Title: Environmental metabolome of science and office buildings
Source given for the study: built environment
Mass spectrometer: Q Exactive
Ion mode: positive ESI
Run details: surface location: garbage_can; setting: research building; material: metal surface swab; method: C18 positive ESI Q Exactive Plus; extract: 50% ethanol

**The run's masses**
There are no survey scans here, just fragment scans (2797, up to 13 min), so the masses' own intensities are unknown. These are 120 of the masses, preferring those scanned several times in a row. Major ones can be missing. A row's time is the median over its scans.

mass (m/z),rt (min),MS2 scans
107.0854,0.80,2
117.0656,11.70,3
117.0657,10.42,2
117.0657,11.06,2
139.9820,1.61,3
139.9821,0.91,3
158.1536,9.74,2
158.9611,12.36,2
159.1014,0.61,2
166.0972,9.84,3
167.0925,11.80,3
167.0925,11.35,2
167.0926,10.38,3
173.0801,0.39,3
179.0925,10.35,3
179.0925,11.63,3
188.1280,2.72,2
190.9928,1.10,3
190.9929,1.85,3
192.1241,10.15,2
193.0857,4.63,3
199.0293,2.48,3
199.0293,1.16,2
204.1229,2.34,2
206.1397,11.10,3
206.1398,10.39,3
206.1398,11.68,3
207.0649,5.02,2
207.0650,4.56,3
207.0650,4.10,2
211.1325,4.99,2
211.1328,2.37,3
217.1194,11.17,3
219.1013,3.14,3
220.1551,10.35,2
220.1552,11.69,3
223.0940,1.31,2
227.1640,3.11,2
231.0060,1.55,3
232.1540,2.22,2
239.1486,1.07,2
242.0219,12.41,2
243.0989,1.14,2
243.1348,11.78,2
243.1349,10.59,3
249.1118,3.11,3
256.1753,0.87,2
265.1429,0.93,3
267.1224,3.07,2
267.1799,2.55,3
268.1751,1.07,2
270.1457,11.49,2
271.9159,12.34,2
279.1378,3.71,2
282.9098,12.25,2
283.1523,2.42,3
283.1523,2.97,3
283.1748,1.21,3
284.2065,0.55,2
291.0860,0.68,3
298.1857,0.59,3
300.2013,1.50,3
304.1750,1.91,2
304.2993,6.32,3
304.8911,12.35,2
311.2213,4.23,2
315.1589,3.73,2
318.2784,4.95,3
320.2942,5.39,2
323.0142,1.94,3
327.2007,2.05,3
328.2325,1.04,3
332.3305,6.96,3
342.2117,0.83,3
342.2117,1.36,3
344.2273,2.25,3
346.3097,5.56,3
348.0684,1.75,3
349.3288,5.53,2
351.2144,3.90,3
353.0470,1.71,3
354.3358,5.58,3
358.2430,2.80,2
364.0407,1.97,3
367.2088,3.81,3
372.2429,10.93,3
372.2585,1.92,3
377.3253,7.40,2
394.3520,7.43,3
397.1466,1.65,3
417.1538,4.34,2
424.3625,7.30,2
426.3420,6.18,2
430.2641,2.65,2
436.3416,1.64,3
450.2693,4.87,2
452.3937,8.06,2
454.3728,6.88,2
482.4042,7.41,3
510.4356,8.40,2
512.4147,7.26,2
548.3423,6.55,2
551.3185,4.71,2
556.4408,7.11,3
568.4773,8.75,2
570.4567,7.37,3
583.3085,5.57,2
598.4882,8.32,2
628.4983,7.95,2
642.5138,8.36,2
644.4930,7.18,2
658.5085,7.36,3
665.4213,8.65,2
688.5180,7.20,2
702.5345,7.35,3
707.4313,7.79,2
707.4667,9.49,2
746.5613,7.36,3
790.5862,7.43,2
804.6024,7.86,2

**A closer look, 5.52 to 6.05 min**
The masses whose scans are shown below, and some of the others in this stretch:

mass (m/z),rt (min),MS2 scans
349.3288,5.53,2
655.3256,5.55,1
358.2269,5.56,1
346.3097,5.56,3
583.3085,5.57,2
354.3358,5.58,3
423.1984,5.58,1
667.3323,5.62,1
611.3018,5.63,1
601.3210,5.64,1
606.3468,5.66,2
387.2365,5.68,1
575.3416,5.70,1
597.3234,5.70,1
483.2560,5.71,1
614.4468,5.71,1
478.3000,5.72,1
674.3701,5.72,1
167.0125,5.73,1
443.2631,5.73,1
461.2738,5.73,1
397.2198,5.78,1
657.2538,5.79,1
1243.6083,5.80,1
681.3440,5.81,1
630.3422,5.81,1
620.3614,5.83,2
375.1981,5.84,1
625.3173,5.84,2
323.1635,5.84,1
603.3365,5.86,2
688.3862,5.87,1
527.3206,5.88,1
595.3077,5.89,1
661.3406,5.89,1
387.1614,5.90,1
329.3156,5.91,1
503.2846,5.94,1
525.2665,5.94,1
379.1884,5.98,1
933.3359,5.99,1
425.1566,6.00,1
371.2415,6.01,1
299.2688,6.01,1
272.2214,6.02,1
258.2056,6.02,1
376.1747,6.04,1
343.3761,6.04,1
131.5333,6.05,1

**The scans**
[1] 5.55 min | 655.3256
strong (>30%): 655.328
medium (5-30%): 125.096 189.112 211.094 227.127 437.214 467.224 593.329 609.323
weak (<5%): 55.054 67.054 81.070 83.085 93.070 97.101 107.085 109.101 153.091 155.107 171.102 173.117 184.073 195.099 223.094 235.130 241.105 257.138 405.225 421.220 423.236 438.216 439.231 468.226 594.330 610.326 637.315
Level 4: C31H40F2N10O4 | [M+H]+.
Peaks:
  m/z 655.328 C31H41F2N10O4+ precursor
  m/z 637.315 C31H39F2N10O3+ (loss of H2O)
  m/z 609.323 C30H39F2N10O2+ (loss of CH2O2)
  m/z 593.329 C29H41N10O4+ (loss of C2F2)
  m/z 227.127 C12H19O4+
  m/z 189.112 C9H17O4+
  m/z 173.117 C9H17O3+
  m/z 171.102 C9H15O3+
  m/z 155.107 C9H15O2+
  m/z 125.096 C8H13O+
  m/z 109.101 C8H13+
  m/z 107.085 C8H11+
  m/z 97.101 C7H13+
  m/z 93.070 C7H9+
  m/z 83.085 C6H11+
  m/z 81.070 C6H9+
  m/z 67.054 C5H7+
  m/z 55.054 C4H7+

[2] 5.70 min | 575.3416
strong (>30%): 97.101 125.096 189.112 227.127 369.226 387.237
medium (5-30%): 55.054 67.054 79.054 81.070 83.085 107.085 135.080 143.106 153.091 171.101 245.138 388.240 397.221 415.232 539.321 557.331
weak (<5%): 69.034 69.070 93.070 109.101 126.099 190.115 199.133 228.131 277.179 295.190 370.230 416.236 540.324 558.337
Tentative composition C29H51O11+.
Peaks:
  m/z 557.331 C29H49O10+ (loss of H2O)
  m/z 539.321 C29H47O9+ (loss of 2 H2O)
  m/z 415.232 C21H35O8+
  m/z 397.221 C21H33O7+
  m/z 387.237 C20H35O7+
  m/z 369.226 C20H33O6+
  m/z 245.138 C12H21O5+
  m/z 227.127 C12H19O4+
  m/z 189.112 C9H17O4+
  m/z 171.101 C9H15O3+
  m/z 153.091 C9H13O2+
  m/z 143.106 C8H15O2+
  m/z 135.080 C9H11O+
  m/z 125.096 C8H13O+
  m/z 107.085 C8H11+
  m/z 97.101 C7H13+
  m/z 83.085 C6H11+
  m/z 81.070 C6H9+
  m/z 79.054 C6H7+
  m/z 69.034 C4H5O+
  m/z 67.054 C5H7+
  m/z 55.054 C4H7+

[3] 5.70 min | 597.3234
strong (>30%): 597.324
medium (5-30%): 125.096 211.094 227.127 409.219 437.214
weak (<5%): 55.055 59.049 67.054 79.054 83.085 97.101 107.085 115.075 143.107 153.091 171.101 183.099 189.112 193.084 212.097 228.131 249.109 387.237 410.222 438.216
Tentative composition C29H50NaO11+.
Peaks:
  m/z 597.324 C29H50NaO11+ precursor
  m/z 437.214 C21H34NaO8+
  m/z 409.219 C20H34NaO7+
  m/z 387.237 C20H35O7+
  m/z 249.109 C12H18NaO4+
  m/z 227.127 C12H19O4+
  m/z 211.094 C9H16NaO4+
  m/z 189.112 C9H17O4+
  m/z 183.099 C8H16NaO3+
  m/z 171.101 C9H15O3+
  m/z 125.096 C8H13O+
  m/z 115.075 C6H11O2+
  m/z 107.085 C8H11+
  m/z 97.101 C7H13+
  m/z 83.085 C6H11+
  m/z 55.055 C4H7+

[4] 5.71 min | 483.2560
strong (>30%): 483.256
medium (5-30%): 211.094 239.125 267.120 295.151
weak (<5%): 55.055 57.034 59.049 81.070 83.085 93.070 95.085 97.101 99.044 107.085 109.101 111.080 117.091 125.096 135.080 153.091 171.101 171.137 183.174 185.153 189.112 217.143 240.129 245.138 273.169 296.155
Tentative composition C23H40NaO9+. Confidence 0.59.
Peaks:
  m/z 483.256 C23H40NaO9+ precursor
  m/z 295.151 C14H24NaO5+
  m/z 273.169 C14H25O5+
  m/z 267.120 C12H20NaO5+
  m/z 245.138 C12H21O5+
  m/z 239.125 C11H20NaO4+
  m/z 217.143 C11H21O4+
  m/z 211.094 C9H16NaO4+
  m/z 189.112 C9H17O4+
  m/z 185.153 C11H21O2+
  m/z 171.137 C10H19O2+
  m/z 153.091 C9H13O2+
  m/z 125.096 C8H13O+
  m/z 117.091 C6H13O2+
  m/z 107.085 C8H11+
  m/z 97.101 C7H13+
  m/z 95.085 C7H11+
  m/z 93.070 C7H9+
  m/z 83.085 C6H11+
  m/z 59.049 C3H7O+

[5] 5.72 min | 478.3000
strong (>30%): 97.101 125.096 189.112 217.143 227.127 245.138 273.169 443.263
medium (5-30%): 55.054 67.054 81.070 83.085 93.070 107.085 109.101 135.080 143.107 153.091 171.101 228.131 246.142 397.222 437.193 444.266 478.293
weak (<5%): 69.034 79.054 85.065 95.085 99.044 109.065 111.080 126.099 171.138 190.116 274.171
Likely formula C23H40O9 ([M+NH4]+, ion C23H44NO9+). Confidence 0.98. Likely class: Glycerolipids.
Ranked candidates for C23H40O9 [M+NH4]+:
  CCOC(=O)CCCCCCCC(=O)OCC(O)COC(=O)CCCCCCCC(=O)O (in silico), p=8%
  CCOC(=O)CCCCCCCC(=O)OCC(CO)OC(=O)CCCCCCCC(=O)O (in silico), p=6%
  CCOC(=O)CCCCCCCC(=O)OC(CO)COC(=O)CCCCCCCC(=O)O (in silico), p=3%
  none of these, p=83%
Peaks:
  m/z 443.263 C23H39O8+ (loss of H2O + NH3)
  m/z 397.222 C21H33O7+
  m/z 273.169 C14H25O5+
  m/z 245.138 C12H21O5+
  m/z 227.127 C12H19O4+
  m/z 217.143 C11H21O4+
  m/z 189.112 C9H17O4+
  m/z 171.138 C10H19O2+
  m/z 171.101 C9H15O3+
  m/z 153.091 C9H13O2+
  m/z 143.107 C8H15O2+
  m/z 135.080 C9H11O+
  m/z 125.096 C8H13O+
  m/z 109.101 C8H13+
  m/z 107.085 C8H11+
  m/z 97.101 C7H13+
  m/z 93.070 C7H9+
  m/z 83.085 C6H11+
  m/z 81.070 C6H9+
  m/z 67.054 C5H7+
  m/z 55.054 C4H7+

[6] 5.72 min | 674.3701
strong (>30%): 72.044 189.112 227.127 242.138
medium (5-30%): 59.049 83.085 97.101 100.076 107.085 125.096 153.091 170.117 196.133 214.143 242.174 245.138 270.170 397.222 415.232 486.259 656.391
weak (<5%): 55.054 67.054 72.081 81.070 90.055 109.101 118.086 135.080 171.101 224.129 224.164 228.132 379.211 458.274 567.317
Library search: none. No formula scored well. By mass alone: 170.117 C9H16NO2+, 153.091 C9H13O2+, 125.096 C8H13O+, 107.085 C8H11+, 100.076 C5H10NO+, 97.101 C7H13+, 83.085 C6H11+, 72.044 C3H6NO+, 59.049 C3H7O+.

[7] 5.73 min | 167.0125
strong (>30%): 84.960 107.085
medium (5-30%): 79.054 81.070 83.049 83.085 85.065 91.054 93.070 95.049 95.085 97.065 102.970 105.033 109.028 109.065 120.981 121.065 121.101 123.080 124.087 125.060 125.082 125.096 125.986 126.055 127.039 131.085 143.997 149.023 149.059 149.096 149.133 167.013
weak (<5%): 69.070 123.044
Likely calcium adduct ion: CaC5H7N2O2+. Confidence 0.54.

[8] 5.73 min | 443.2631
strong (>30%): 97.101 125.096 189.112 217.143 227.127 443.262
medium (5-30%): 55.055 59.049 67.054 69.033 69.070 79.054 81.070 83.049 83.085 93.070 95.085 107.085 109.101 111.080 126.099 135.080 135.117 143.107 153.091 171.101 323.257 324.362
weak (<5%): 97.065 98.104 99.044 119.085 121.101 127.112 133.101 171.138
Elutes with scan 5, and the two masses fit one molecule, C23H40O9, as [M+NH4]+ there and [M+H-H2O]+ here. So this ion is probably C23H39O8+.
Peaks:
  m/z 443.262 C23H39O8+ precursor
  m/z 323.257 C20H35O3+
  m/z 227.127 C12H19O4+
  m/z 217.143 C11H21O4+
  m/z 189.112 C9H17O4+
  m/z 171.138 C10H19O2+
  m/z 171.101 C9H15O3+
  m/z 153.091 C9H13O2+
  m/z 143.107 C8H15O2+
  m/z 135.117 C10H15+
  m/z 135.080 C9H11O+
  m/z 125.096 C8H13O+
  m/z 121.101 C9H13+
  m/z 111.080 C7H11O+
  m/z 109.101 C8H13+
  m/z 107.085 C8H11+
  m/z 97.101 C7H13+
  m/z 95.085 C7H11+
  m/z 93.070 C7H9+
  m/z 83.085 C6H11+
  m/z 83.049 C5H7O+
  m/z 81.070 C6H9+
  m/z 79.054 C6H7+
  m/z 69.070 C5H9+
  m/z 69.033 C4H5O+
  m/z 67.054 C5H7+
  m/z 59.049 C3H7O+
  m/z 55.055 C4H7+

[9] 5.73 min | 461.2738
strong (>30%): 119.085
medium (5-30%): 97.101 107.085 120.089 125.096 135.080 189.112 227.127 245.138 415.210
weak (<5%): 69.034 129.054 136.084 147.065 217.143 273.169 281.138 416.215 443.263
Elutes with scan 5, and the two masses fit one molecule, C23H40O9, as [M+NH4]+ there and [M+H]+ here. That would make the ion C23H41O9+.
Peaks:
  m/z 273.169 C14H25O5+
  m/z 245.138 C12H21O5+
  m/z 227.127 C12H19O4+
  m/z 189.112 C9H17O4+
  m/z 135.080 C9H11O+
  m/z 125.096 C8H13O+
  m/z 119.085 C9H11+
  m/z 107.085 C8H11+
  m/z 97.101 C7H13+
  m/z 69.034 C4H5O+

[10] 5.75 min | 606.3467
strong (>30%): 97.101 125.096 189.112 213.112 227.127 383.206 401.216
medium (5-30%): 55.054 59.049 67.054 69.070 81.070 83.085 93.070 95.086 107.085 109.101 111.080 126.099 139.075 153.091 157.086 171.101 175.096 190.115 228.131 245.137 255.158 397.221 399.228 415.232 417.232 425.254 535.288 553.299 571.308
Tentative composition C29H52NO12+.
Peaks:
  m/z 553.299 C29H45O10+ (loss of 2 H2O + NH3)
  m/z 535.288 C29H43O9+
  m/z 417.232 C17H37O11+
  m/z 415.232 C21H35O8+
  m/z 401.216 C20H33O8+
  m/z 397.221 C21H33O7+
  m/z 383.206 C20H31O7+
  m/z 255.158 C14H23O4+
  m/z 245.137 C12H21O5+
  m/z 227.127 C12H19O4+
  m/z 213.112 C11H17O4+
  m/z 189.112 C9H17O4+
  m/z 175.096 C8H15O4+
  m/z 171.101 C9H15O3+
  m/z 157.086 C8H13O3+
  m/z 153.091 C9H13O2+
  m/z 139.075 C8H11O2+
  m/z 125.096 C8H13O+
  m/z 111.080 C7H11O+
  m/z 109.101 C8H13+
  m/z 107.085 C8H11+
  m/z 97.101 C7H13+
  m/z 95.086 C7H11+
  m/z 93.070 C7H9+
  m/z 83.085 C6H11+
  m/z 81.070 C6H9+
  m/z 69.070 C5H9+
  m/z 67.054 C5H7+
  m/z 59.049 C3H7O+
  m/z 55.054 C4H7+

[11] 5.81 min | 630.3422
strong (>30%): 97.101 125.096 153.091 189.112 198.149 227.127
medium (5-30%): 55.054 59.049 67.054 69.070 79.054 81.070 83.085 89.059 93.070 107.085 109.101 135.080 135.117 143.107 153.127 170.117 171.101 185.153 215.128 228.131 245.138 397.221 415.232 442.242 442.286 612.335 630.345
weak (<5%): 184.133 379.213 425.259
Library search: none. Candidate ion formulas, none certain: C38H48NO7+ 0.82. If C38H48NO7+: fragment formulas: 397.221 C21H33O7+, 245.138 C12H21O5+, 227.127 C12H19O4+, 215.128 C11H19O4+, 198.149 C11H20NO2+, 189.112 C9H17O4+, 185.153 C11H21O2+, 184.133 C10H18NO2+, 171.101 C9H15O3+, 170.117 C9H16NO2+, 153.127 C10H17O+, 153.091 C9H13O2+, 143.107 C8H15O2+, 135.117 C10H15+, 135.080 C9H11O+, 125.096 C8H13O+, 109.101 C8H13+, 107.085 C8H11+, 97.101 C7H13+, 93.070 C7H9+, 83.085 C6H11+, 81.070 C6H9+, 79.054 C6H7+, 69.070 C5H9+, 67.054 C5H7+, 59.049 C3H7O+, 55.054 C4H7+.

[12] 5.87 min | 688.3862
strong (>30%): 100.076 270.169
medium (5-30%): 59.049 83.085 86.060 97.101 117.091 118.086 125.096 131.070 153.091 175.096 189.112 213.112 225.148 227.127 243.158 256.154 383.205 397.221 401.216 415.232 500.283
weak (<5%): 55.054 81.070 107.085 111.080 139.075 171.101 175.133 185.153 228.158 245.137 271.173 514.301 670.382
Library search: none. No formula scored well. By mass alone: 131.070 C6H11O3+, 125.096 C8H13O+, 118.086 C5H12NO2+, 117.091 C6H13O2+, 100.076 C5H10NO+, 97.101 C7H13+, 86.060 C4H8NO+, 83.085 C6H11+, 59.049 C3H7O+.

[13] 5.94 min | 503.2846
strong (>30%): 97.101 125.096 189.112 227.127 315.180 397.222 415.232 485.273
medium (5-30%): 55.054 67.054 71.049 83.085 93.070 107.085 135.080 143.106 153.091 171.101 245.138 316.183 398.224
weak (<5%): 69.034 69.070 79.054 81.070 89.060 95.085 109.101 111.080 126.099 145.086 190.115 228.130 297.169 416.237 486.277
Ion formula C25H43O10+; adduct and structure open. Confidence 0.96.
Peaks:
  m/z 485.273 C25H41O9+ (loss of H2O)
  m/z 415.232 C21H35O8+ (loss of C4H8O2)
  m/z 397.222 C21H33O7+
  m/z 315.180 C16H27O6+
  m/z 297.169 C16H25O5+
  m/z 245.138 C12H21O5+
  m/z 227.127 C12H19O4+
  m/z 189.112 C9H17O4+
  m/z 171.101 C9H15O3+
  m/z 153.091 C9H13O2+
  m/z 145.086 C7H13O3+
  m/z 143.106 C8H15O2+
  m/z 135.080 C9H11O+
  m/z 125.096 C8H13O+
  m/z 109.101 C8H13+
  m/z 107.085 C8H11+
  m/z 97.101 C7H13+
  m/z 93.070 C7H9+
  m/z 83.085 C6H11+
  m/z 81.070 C6H9+
  m/z 79.054 C6H7+
  m/z 71.049 C4H7O+
  m/z 67.054 C5H7+
  m/z 55.054 C4H7+

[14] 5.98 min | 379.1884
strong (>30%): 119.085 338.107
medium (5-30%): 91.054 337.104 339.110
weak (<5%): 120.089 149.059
Tentative composition C22H28NaO4+. This ion alone may not settle the call. Much of the strong signal is not assigned to this ion.

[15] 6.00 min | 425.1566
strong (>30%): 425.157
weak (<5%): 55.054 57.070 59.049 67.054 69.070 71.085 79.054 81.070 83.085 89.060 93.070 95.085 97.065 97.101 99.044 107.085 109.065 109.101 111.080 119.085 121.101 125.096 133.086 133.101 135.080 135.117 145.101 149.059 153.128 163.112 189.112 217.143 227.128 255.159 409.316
Likely formula C22H26O7 ([M+Na]+, ion C22H26NaO7+). Confidence 0.75.
Peaks:
  m/z 425.157 C22H26NaO7+ precursor
  m/z 255.159 C14H23O4+
  m/z 227.128 C12H19O4+
  m/z 217.143 C11H21O4+
  m/z 189.112 C9H17O4+
  m/z 163.112 C11H15O+
  m/z 153.128 C10H17O+
  m/z 149.059 C9H9O2+
  m/z 145.101 C11H13+
  m/z 135.117 C10H15+
  m/z 135.080 C9H11O+
  m/z 133.101 C10H13+
  m/z 133.086 C6H13O3+
  m/z 125.096 C8H13O+
  m/z 121.101 C9H13+
  m/z 119.085 C9H11+
  m/z 111.080 C7H11O+
  m/z 109.101 C8H13+
  m/z 109.065 C7H9O+
  m/z 107.085 C8H11+
  m/z 99.044 C5H7O2+
  m/z 97.101 C7H13+
  m/z 97.065 C6H9O+
  m/z 95.085 C7H11+
  m/z 93.070 C7H9+
  m/z 89.060 C4H9O2+
  m/z 83.085 C6H11+
  m/z 81.070 C6H9+
  m/z 79.054 C6H7+
  m/z 71.085 C5H11+
  m/z 69.070 C5H9+
  m/z 67.054 C5H7+
  m/z 59.049 C3H7O+
  m/z 57.070 C4H9+
  m/z 55.054 C4H7+

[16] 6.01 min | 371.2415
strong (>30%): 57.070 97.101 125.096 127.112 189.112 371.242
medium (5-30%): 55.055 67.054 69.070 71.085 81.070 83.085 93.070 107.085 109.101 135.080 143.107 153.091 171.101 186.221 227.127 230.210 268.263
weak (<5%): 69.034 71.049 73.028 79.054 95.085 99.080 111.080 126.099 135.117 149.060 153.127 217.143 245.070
Tentative composition C20H35O6+. Confidence 0.88.
Peaks:
  m/z 371.242 C20H35O6+ precursor
  m/z 227.127 C12H19O4+
  m/z 217.143 C11H21O4+
  m/z 189.112 C9H17O4+
  m/z 171.101 C9H15O3+
  m/z 153.091 C9H13O2+
  m/z 143.107 C8H15O2+
  m/z 135.117 C10H15+
  m/z 135.080 C9H11O+
  m/z 127.112 C8H15O+
  m/z 125.096 C8H13O+
  m/z 111.080 C7H11O+
  m/z 109.101 C8H13+
  m/z 107.085 C8H11+
  m/z 99.080 C6H11O+
  m/z 97.101 C7H13+
  m/z 95.085 C7H11+
  m/z 93.070 C7H9+
  m/z 83.085 C6H11+
  m/z 81.070 C6H9+
  m/z 79.054 C6H7+
  m/z 71.085 C5H11+
  m/z 71.049 C4H7O+
  m/z 69.070 C5H9+
  m/z 69.034 C4H5O+
  m/z 67.054 C5H7+
  m/z 57.070 C4H9+
  m/z 55.055 C4H7+

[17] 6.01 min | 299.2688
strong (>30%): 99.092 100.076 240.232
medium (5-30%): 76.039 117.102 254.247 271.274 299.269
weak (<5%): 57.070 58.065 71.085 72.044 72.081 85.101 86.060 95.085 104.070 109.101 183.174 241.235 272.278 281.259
Likely formula C17H34N2O2 ([M+H]+, ion C17H35N2O2+). Confidence 0.93.
Ranked candidates for C17H34N2O2 [M+H]+:
  CCCCCCCCCCCC(=O)NCCCN(C)C=O (in silico), p=8%
  CCCCCCCCCCCC(=O)NCCCCNC=O (in silico), p=3%
  none of these, p=89%
Peaks:
  m/z 299.269 C17H35N2O2+ precursor
  m/z 271.274 C16H35N2O+ (loss of CO)
  m/z 254.247 C16H32NO+ (loss of CH3NO)
  m/z 240.232 C15H30NO+ (loss of C2H5NO)
  m/z 117.102 C5H13N2O+
  m/z 104.070 C4H10NO2+
  m/z 100.076 C5H10NO+
  m/z 99.092 C5H11N2+
  m/z 76.039 C2H6NO2+
  m/z 57.070 C4H9+

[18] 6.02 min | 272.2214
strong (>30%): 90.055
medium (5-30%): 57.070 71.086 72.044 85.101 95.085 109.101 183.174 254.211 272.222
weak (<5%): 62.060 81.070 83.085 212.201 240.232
Likely 3-(dodecanoylamino)propanoic acid, CCCCCCCCCCCC(=O)NCCC(=O)O or a close isomer (C15H29NO3, [M+H]+). Confidence 0.71. Likely class: Fatty Acyls.
Peaks:
  m/z 272.222 C15H30NO3+ precursor
  m/z 254.211 C15H28NO2+ (loss of H2O)
  m/z 183.174 C12H23O+ (loss of C3H7NO2)
  m/z 109.101 C8H13+
  m/z 95.085 C7H11+
  m/z 90.055 C3H8NO2+
  m/z 85.101 C6H13+
  m/z 72.044 C3H6NO+
  m/z 71.086 C5H11+
  m/z 62.060 C2H8NO+
  m/z 57.070 C4H9+

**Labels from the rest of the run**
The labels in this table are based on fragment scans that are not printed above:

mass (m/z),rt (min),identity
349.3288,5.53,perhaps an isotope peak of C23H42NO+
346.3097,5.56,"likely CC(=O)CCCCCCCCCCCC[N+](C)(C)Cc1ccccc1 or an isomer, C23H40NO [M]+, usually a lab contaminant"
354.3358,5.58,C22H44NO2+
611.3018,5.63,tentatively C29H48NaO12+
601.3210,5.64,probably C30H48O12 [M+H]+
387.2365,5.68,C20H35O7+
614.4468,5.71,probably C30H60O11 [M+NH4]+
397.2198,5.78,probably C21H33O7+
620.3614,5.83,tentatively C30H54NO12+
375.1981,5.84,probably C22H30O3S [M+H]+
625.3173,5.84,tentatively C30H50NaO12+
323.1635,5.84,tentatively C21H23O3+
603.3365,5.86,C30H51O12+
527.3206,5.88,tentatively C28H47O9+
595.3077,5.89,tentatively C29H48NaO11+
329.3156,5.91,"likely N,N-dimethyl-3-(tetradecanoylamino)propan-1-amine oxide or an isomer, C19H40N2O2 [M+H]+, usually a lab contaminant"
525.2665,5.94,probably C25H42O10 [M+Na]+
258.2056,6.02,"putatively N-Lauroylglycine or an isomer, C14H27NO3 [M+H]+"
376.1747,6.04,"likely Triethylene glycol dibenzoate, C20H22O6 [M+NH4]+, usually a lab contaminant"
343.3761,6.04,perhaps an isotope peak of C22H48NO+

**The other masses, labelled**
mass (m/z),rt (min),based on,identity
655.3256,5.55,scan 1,probably C31H40F2N10O4 [M+H]+
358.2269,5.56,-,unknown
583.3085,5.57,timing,probably [M+H-H2O]+ of the molecule that gives 601.3210 (C30H48O12)
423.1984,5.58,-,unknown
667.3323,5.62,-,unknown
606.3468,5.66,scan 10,tentatively C29H52NO12+
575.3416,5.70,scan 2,tentatively C29H51O11+
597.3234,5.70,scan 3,tentatively C29H50NaO11+
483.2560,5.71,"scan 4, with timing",probably [M+Na]+ of the molecule that gives 461.2738 (C23H40O9)
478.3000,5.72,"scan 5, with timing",probably [M+NH4]+ of the molecule that gives 461.2738 (C23H40O9)
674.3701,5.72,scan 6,unknown
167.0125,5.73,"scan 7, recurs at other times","probably a calcium adduct ion (perhaps background, or a peak's tail)"
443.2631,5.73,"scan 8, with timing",probably [M+H-H2O]+ of the molecule that gives 461.2738 (C23H40O9)
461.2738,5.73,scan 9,probably C23H40O9 [M+H]+
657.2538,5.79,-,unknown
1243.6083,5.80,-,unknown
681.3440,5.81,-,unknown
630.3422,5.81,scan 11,unknown
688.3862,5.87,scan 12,unknown
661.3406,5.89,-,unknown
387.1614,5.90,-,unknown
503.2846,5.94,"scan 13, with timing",probably [M+H]+ of the molecule that gives 525.2665 (C25H42O10)
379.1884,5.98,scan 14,tentatively C22H28NaO4+ (the spectrum may be mixed)
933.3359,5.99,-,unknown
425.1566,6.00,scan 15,probably C22H26O7 [M+Na]+
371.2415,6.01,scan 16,tentatively C20H35O6+
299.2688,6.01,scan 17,probably C17H34N2O2 [M+H]+
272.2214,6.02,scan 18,"likely 3-(dodecanoylamino)propanoic acid or an isomer, C15H29NO3 [M+H]+"
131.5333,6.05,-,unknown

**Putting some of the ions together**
- At 5.64 min, 2 masses probably come from one molecule, C30H48O12: 601.3210 [M+H]+ and 583.3085 [M+H-H2O]+.
- At 5.73 min, 4 masses probably come from one molecule, C23H40O9: 461.2738 [M+H]+, 483.2560 [M+Na]+, 478.3000 [M+NH4]+ and 443.2631 [M+H-H2O]+.
- At 5.94 min, 2 masses probably come from one molecule, C25H42O10: 525.2665 [M+Na]+ and 503.2846 [M+H]+.